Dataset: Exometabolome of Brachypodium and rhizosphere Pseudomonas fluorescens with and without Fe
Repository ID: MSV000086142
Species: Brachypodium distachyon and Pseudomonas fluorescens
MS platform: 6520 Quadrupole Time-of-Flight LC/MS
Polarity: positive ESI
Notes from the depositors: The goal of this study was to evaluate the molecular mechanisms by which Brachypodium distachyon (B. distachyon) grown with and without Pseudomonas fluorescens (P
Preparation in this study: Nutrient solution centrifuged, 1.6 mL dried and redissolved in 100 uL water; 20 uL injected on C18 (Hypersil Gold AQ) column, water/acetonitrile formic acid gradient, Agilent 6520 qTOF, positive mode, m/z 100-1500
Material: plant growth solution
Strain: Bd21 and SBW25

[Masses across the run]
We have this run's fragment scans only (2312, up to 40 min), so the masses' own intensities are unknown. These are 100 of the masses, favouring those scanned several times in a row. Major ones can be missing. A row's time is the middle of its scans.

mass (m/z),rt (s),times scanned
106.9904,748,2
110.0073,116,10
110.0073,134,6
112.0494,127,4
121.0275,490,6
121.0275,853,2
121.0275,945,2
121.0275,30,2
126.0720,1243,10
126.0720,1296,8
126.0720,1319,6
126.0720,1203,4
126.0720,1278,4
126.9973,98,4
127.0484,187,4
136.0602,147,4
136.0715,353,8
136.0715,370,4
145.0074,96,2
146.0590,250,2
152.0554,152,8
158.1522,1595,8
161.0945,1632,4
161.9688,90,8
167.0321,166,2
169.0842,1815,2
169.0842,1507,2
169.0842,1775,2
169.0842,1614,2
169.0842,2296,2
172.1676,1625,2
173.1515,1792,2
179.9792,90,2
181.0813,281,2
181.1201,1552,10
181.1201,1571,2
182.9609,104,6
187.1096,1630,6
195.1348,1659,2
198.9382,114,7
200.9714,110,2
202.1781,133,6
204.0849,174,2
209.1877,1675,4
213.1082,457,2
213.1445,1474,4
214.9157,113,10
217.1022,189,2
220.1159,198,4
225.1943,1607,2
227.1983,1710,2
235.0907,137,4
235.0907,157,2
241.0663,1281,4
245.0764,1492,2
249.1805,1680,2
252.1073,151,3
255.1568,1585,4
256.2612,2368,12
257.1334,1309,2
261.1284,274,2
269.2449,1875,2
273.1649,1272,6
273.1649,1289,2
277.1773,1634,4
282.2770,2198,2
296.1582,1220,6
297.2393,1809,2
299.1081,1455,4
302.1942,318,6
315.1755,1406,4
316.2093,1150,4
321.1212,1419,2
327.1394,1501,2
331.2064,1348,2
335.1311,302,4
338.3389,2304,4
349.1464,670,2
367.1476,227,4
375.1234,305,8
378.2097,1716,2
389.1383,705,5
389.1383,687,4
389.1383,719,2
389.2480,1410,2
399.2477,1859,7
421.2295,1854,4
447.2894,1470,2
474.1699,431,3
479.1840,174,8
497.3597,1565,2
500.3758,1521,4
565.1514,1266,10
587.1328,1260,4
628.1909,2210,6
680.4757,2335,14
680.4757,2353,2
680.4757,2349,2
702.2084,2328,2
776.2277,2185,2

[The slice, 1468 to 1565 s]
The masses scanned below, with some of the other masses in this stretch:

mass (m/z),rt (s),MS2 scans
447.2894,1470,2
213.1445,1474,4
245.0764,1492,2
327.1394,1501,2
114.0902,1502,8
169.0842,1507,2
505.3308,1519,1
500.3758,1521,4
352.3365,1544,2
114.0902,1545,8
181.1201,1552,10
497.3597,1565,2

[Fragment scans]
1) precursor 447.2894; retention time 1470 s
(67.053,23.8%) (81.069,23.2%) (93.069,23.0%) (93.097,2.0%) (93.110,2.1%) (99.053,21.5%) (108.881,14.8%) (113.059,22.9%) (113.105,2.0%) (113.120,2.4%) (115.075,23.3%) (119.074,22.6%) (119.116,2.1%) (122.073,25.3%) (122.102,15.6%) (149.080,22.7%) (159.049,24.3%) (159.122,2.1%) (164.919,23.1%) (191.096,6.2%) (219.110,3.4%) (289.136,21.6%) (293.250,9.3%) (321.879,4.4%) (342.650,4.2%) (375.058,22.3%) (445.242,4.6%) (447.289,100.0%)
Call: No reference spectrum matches. No confident formula. Fragments with one fitting formula: 159.122 C6H15N4O+, 119.116 C5H15N2O+, 115.075 C6H11O2+, 113.105 C6H13N2+, 113.059 C6H9O2+, 93.069 C7H9+, 81.069 C6H9+, 67.053 C5H7+.

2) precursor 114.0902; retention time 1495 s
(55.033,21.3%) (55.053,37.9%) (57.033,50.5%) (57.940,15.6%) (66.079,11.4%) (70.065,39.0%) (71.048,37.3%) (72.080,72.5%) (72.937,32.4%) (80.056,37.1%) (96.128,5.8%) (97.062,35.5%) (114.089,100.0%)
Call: Ion C6H12NO+, likely [M+H]+ of C6H11NO; structure open. (p = 0.91).
Peak formulas, by exact mass:
- 55.053: C4H7+ (loss of C2H5NO)
- 57.033: C3H5O+ (loss of C3H7N)
- 70.065: C4H8N+ (loss of C2H4O)
- 71.048: C4H7O+ (loss of C2H5N)
- 72.080: C4H10N+ (loss of C2H2O)
- 114.089: C6H12NO+ precursor

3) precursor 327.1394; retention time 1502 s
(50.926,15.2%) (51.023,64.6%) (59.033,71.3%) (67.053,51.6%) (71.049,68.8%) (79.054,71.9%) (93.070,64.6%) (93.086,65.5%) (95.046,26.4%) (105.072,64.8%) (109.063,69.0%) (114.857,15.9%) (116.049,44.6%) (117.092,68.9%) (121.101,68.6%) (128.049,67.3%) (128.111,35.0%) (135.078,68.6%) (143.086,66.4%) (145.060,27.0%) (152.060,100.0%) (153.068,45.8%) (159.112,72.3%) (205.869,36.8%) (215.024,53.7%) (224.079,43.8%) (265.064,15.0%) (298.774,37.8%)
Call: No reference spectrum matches. No confident formula. Fragments with one fitting formula: 121.101 C9H13+, 116.049 C8H6N+, 79.054 C6H7+, 51.023 C4H3+.

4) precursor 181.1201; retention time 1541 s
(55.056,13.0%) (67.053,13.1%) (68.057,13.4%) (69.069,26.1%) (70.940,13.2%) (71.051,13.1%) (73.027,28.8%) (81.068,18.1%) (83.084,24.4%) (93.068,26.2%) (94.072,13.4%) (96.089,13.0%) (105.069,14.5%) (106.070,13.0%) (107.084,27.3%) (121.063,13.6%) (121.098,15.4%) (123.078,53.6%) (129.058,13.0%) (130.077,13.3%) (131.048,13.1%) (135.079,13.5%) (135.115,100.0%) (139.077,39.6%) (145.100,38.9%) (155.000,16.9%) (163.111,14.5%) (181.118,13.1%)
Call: Ion C11H17O2+, likely [M+H]+ of C11H16O2; structure open. (p = 0.98).
Peak formulas, by exact mass:
- 67.053: C5H7+ (loss of C6H10O2)
- 69.069: C5H9+ (loss of C6H8O2)
- 73.027: C3H5O2+ (loss of C8H12)
- 83.084: C6H11+ (loss of C5H6O2)
- 105.069: C8H9+ (loss of C3H8O2)
- 107.084: C8H11+ (loss of C3H6O2)
- 121.063: C8H9O+ (loss of C3H8O)
- 130.077: C10H10+•
- 135.079: C9H11O+ (loss of C2H6O)
- 135.115: C10H15+ (loss of CH2O2)
- 145.100: C11H13+ (loss of 2 H2O)
- 163.111: C11H15O+ (loss of H2O)
Possible structures for C11H16O2 [M+H]+ (probability):
- Dihydroactinidiolide, CC1(C)CCCC2(C)OC(=O)C=C12: 45%
- CC12CCC(C(=CO)C1=O)C2(C)C: 4%
- none of these: 51%

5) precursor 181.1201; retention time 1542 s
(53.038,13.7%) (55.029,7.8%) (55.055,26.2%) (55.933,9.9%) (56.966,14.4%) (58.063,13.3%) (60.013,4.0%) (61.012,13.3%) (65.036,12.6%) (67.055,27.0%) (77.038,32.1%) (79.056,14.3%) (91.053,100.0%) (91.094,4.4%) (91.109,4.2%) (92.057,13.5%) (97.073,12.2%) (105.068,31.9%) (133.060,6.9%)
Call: Ion formula probably C11H17O2+. (p = 0.55).
Peak formulas, by exact mass:
- 53.038: C4H5+ (loss of C7H12O2)
- 67.055: C5H7+ (loss of C6H10O2)
- 77.038: C6H5+ (loss of C5H12O2)
- 91.053: C7H7+ (loss of C4H10O2)
- 105.068: C8H9+ (loss of C3H8O2)

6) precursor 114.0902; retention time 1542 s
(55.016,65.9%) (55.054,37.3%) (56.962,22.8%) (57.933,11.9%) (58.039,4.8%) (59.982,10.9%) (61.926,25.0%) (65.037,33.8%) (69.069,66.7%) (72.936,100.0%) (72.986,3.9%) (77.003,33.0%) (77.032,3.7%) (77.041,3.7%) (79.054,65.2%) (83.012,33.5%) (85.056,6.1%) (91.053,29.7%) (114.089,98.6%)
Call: Ion formula C6H12NO+; adduct and structure open. Some main peaks are unassigned, so the spectrum may be mixed.

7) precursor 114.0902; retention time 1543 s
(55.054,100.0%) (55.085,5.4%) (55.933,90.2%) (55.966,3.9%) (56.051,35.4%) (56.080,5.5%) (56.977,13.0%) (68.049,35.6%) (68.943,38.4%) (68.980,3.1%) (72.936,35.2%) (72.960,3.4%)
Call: Ion C6H12NO+, likely [M+H]+ of C6H11NO; structure open. Some main peaks are unassigned, so the spectrum may be mixed.

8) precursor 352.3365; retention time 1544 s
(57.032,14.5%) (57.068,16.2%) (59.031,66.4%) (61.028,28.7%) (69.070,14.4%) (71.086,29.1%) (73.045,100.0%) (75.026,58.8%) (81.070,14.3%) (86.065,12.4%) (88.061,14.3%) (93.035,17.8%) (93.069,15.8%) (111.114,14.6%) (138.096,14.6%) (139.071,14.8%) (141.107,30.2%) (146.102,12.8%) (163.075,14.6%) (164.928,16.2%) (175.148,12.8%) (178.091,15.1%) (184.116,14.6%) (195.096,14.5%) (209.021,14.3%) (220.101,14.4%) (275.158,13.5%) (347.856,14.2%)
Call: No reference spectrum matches. No confident formula. Fragments with one fitting formula: 93.069 C7H9+, 69.070 C5H9+, 61.028 C2H5O2+.

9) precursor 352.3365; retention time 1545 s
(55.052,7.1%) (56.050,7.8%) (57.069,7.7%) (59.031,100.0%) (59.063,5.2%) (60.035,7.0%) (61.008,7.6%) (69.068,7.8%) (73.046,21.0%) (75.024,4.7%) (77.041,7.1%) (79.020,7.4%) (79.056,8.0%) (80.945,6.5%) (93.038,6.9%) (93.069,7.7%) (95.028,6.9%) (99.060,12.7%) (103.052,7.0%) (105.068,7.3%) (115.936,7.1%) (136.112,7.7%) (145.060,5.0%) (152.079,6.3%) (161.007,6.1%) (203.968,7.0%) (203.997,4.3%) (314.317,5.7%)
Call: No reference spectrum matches. No confident formula. Fragments with one fitting formula: 136.112 C9H14N+, 93.069 C7H9+, 69.068 C5H9+, 57.069 C4H9+, 56.050 C3H6N+.

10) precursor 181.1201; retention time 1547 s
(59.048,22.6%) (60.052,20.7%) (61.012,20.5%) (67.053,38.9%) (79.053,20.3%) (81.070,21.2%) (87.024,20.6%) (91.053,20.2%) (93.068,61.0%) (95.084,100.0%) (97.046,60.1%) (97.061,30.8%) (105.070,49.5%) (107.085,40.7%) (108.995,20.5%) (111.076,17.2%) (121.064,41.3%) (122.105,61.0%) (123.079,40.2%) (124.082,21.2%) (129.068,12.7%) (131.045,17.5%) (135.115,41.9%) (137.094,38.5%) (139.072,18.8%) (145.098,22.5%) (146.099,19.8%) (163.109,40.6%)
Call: Tentatively Dihydroactinidiolide, CC1(C)CCCC2(C)OC(=O)C=C12 (C11H16O2, [M+H]+). (p = 0.56).
Peak formulas, by exact mass:
- 59.048: C3H7O+ (loss of C8H10O)
- 67.053: C5H7+ (loss of C6H10O2)
- 79.053: C6H7+ (loss of C5H10O2)
- 81.070: C6H9+ (loss of C5H8O2)
- 91.053: C7H7+ (loss of C4H10O2)
- 93.068: C7H9+ (loss of C4H8O2)
- 95.084: C7H11+ (loss of C4H6O2)
- 107.085: C8H11+ (loss of C3H6O2)
- 121.064: C8H9O+ (loss of C3H8O)
- 123.079: C8H11O+ (loss of C3H6O)
- 129.068: C10H9+
- 135.115: C10H15+ (loss of CH2O2)
- 137.094: C9H13O+ (loss of C2H4O)
- 163.109: C11H15O+ (loss of H2O)
Possible structures for C11H16O2 [M+H]+ (probability):
- Dihydroactinidiolide, CC1(C)CCCC2(C)OC(=O)C=C12: 56%
- none of these: 44%

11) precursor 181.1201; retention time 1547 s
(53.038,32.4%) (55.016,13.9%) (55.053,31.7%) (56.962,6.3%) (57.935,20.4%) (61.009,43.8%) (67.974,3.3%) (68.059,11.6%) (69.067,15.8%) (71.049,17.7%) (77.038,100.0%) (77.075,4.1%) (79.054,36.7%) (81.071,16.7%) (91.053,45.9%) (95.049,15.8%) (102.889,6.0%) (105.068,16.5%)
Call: Ion C11H17O2+, likely [M+H]+ of C11H16O2; structure open. (p = 0.87).
Peak formulas, by exact mass:
- 53.038: C4H5+ (loss of C7H12O2)
- 55.053: C4H7+ (loss of C7H10O2)
- 71.049: C4H7O+ (loss of C7H10O)
- 77.038: C6H5+ (loss of C5H12O2)
- 79.054: C6H7+ (loss of C5H10O2)
- 91.053: C7H7+ (loss of C4H10O2)
- 95.049: C6H7O+ (loss of C5H10O)
- 105.068: C8H9+ (loss of C3H8O2)

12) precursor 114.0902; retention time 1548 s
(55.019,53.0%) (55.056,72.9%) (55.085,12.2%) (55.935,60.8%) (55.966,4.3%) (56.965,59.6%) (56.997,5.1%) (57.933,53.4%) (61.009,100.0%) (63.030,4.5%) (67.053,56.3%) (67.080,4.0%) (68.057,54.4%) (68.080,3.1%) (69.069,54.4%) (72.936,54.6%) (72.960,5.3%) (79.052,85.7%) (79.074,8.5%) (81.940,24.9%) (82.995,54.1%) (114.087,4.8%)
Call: Ion formula probably C6H12NO+. Some main peaks are unassigned, so the spectrum may be mixed.

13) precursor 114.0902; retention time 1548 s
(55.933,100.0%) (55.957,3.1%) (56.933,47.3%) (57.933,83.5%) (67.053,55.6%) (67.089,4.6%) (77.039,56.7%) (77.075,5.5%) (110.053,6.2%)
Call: Ion formula probably C6H12NO+. Some main peaks are unassigned, so the spectrum may be mixed.

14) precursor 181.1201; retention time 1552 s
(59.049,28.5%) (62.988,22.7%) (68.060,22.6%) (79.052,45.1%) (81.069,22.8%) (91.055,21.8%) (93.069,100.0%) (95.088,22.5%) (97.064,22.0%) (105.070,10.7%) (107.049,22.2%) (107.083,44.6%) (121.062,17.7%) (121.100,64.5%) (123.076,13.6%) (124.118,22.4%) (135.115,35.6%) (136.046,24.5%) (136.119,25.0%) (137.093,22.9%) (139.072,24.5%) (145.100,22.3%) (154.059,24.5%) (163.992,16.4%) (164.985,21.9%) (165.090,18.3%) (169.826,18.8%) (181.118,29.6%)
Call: Tentatively Dihydroactinidiolide, CC1(C)CCCC2(C)OC(=O)C=C12 (C11H16O2, [M+H]+).

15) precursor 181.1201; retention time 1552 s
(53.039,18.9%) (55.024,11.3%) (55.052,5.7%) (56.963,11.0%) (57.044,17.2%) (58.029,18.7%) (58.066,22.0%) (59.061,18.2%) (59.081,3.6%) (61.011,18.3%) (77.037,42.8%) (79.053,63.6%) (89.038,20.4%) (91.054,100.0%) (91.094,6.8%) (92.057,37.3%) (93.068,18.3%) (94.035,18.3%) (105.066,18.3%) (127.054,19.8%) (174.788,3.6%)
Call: Ion C11H17O2+, likely [M+H]+ of C11H16O2; structure open. (p = 0.73).
Peak formulas, by exact mass:
- 53.039: C4H5+ (loss of C7H12O2)
- 77.037: C6H5+ (loss of C5H12O2)
- 79.053: C6H7+ (loss of C5H10O2)
- 89.038: C7H5+
- 91.054: C7H7+ (loss of C4H10O2)
- 93.068: C7H9+ (loss of C4H8O2)
Possible structures for C11H16O2 [M+H]+ (probability):
- 2-Phenylpropionaldehyde dimethyl acetal, COC(OC)C(C)c1ccccc1: 23%
- [(1R,5S,6R)-6-bicyclo[3.2.0]hept-2-enyl] butanoate, CCCC(=O)OC1CC2C=CCC21: 6%
- none of these: 71%

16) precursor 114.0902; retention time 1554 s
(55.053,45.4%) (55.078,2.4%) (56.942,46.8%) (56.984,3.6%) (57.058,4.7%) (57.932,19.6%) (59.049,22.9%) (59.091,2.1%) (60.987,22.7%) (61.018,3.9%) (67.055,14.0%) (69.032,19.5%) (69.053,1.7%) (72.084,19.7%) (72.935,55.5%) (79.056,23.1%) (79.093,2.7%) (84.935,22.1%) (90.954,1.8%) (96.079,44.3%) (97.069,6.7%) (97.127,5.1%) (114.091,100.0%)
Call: Ion C6H12NO+, likely [M+H]+ of C6H11NO; structure open. Some main peaks are unassigned, so the spectrum may be mixed.

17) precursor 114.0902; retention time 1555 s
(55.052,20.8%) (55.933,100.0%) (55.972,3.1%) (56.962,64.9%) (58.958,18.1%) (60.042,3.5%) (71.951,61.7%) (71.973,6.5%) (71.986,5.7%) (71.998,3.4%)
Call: Ion formula C6H12NO+; adduct and structure open. Some main peaks are unassigned, so the spectrum may be mixed.

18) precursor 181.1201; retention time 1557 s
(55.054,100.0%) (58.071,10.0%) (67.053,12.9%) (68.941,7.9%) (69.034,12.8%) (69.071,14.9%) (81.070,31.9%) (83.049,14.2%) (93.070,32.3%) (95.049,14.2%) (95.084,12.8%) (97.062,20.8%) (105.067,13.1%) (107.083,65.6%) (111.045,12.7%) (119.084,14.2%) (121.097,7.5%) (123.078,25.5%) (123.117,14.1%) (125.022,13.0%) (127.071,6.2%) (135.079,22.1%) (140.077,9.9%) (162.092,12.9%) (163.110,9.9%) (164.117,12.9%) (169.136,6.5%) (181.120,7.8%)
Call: Ion C11H17O2+, likely [M+H]+ of C11H16O2; structure open. (p = 0.93).
Peak formulas, by exact mass:
- 55.054: C4H7+ (loss of C7H10O2)
- 67.053: C5H7+ (loss of C6H10O2)
- 69.034: C4H5O+ (loss of C7H12O)
- 81.070: C6H9+ (loss of C5H8O2)
- 83.049: C5H7O+ (loss of C6H10O)
- 93.070: C7H9+ (loss of C4H8O2)
- 95.049: C6H7O+ (loss of C5H10O)
- 95.084: C7H11+ (loss of C4H6O2)
- 119.084: C9H11+ (loss of C2H6O2)
- 123.078: C8H11O+ (loss of C3H6O)
- 123.117: C9H15+ (loss of C2H2O2)
- 135.079: C9H11O+ (loss of C2H6O)
- 163.110: C11H15O+ (loss of H2O)
- 164.117: C11H16O+•
- 181.120: C11H17O2+ precursor
Possible structures for C11H16O2 [M+H]+ (probability):
- Dihydroactinidiolide, CC1(C)CCCC2(C)OC(=O)C=C12: 16%
- none of these: 84%

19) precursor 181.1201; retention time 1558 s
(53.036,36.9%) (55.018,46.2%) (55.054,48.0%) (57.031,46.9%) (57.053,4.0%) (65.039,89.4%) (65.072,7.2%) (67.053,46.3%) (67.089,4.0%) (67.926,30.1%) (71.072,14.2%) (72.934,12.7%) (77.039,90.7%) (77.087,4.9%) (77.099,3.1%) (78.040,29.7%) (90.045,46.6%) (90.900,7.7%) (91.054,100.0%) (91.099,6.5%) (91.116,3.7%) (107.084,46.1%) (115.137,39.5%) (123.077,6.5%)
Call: Ion C11H17O2+, likely [M+H]+ of C11H16O2; structure open. (p = 0.78).
Peak formulas, by exact mass:
- 55.018: C3H3O+ (loss of C8H14O)
- 55.054: C4H7+ (loss of C7H10O2)
- 65.039: C5H5+ (loss of C6H12O2)
- 67.053: C5H7+ (loss of C6H10O2)
- 77.039: C6H5+ (loss of C5H12O2)
- 90.045: C7H6+•
- 91.054: C7H7+ (loss of C4H10O2)
- 107.084: C8H11+ (loss of C3H6O2)

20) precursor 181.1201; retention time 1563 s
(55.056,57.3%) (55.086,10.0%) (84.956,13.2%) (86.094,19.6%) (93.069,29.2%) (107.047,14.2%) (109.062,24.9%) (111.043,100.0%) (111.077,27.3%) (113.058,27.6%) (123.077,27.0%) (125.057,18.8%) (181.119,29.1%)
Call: Ion C11H17O2+, likely [M+H]+ of C11H16O2; structure open. Some main peaks are unassigned, so the spectrum may be mixed.

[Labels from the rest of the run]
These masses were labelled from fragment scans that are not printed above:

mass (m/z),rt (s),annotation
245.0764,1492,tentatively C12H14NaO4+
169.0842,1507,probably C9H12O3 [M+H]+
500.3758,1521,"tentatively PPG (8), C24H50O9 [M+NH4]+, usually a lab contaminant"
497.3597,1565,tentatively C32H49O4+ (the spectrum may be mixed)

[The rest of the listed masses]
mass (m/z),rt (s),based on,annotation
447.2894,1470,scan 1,not assigned
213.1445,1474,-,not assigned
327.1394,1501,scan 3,not assigned
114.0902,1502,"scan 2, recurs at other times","probably C6H11NO [M+H]+ (perhaps background, or a peak's tail)"
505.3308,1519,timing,"probably [M+Na]+ of the molecule that gives 500.3758 (tentatively PPG (8)), usually a lab contaminant"
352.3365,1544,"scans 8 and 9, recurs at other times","not assigned (perhaps background, or a peak's tail)"
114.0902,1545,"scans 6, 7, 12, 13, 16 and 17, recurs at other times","probably C6H11NO [M+H]+ (the spectrum may be mixed) (perhaps background, or a peak's tail)"
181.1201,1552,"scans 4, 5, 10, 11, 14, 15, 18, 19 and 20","tentatively Dihydroactinidiolide, C11H16O2 [M+H]+"

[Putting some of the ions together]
- At 1521 s, 2 masses probably come from one molecule, tentatively PPG (8) (C24H50O9), usually a lab contaminant: 500.3758 [M+NH4]+ and 505.3308 [M+Na]+.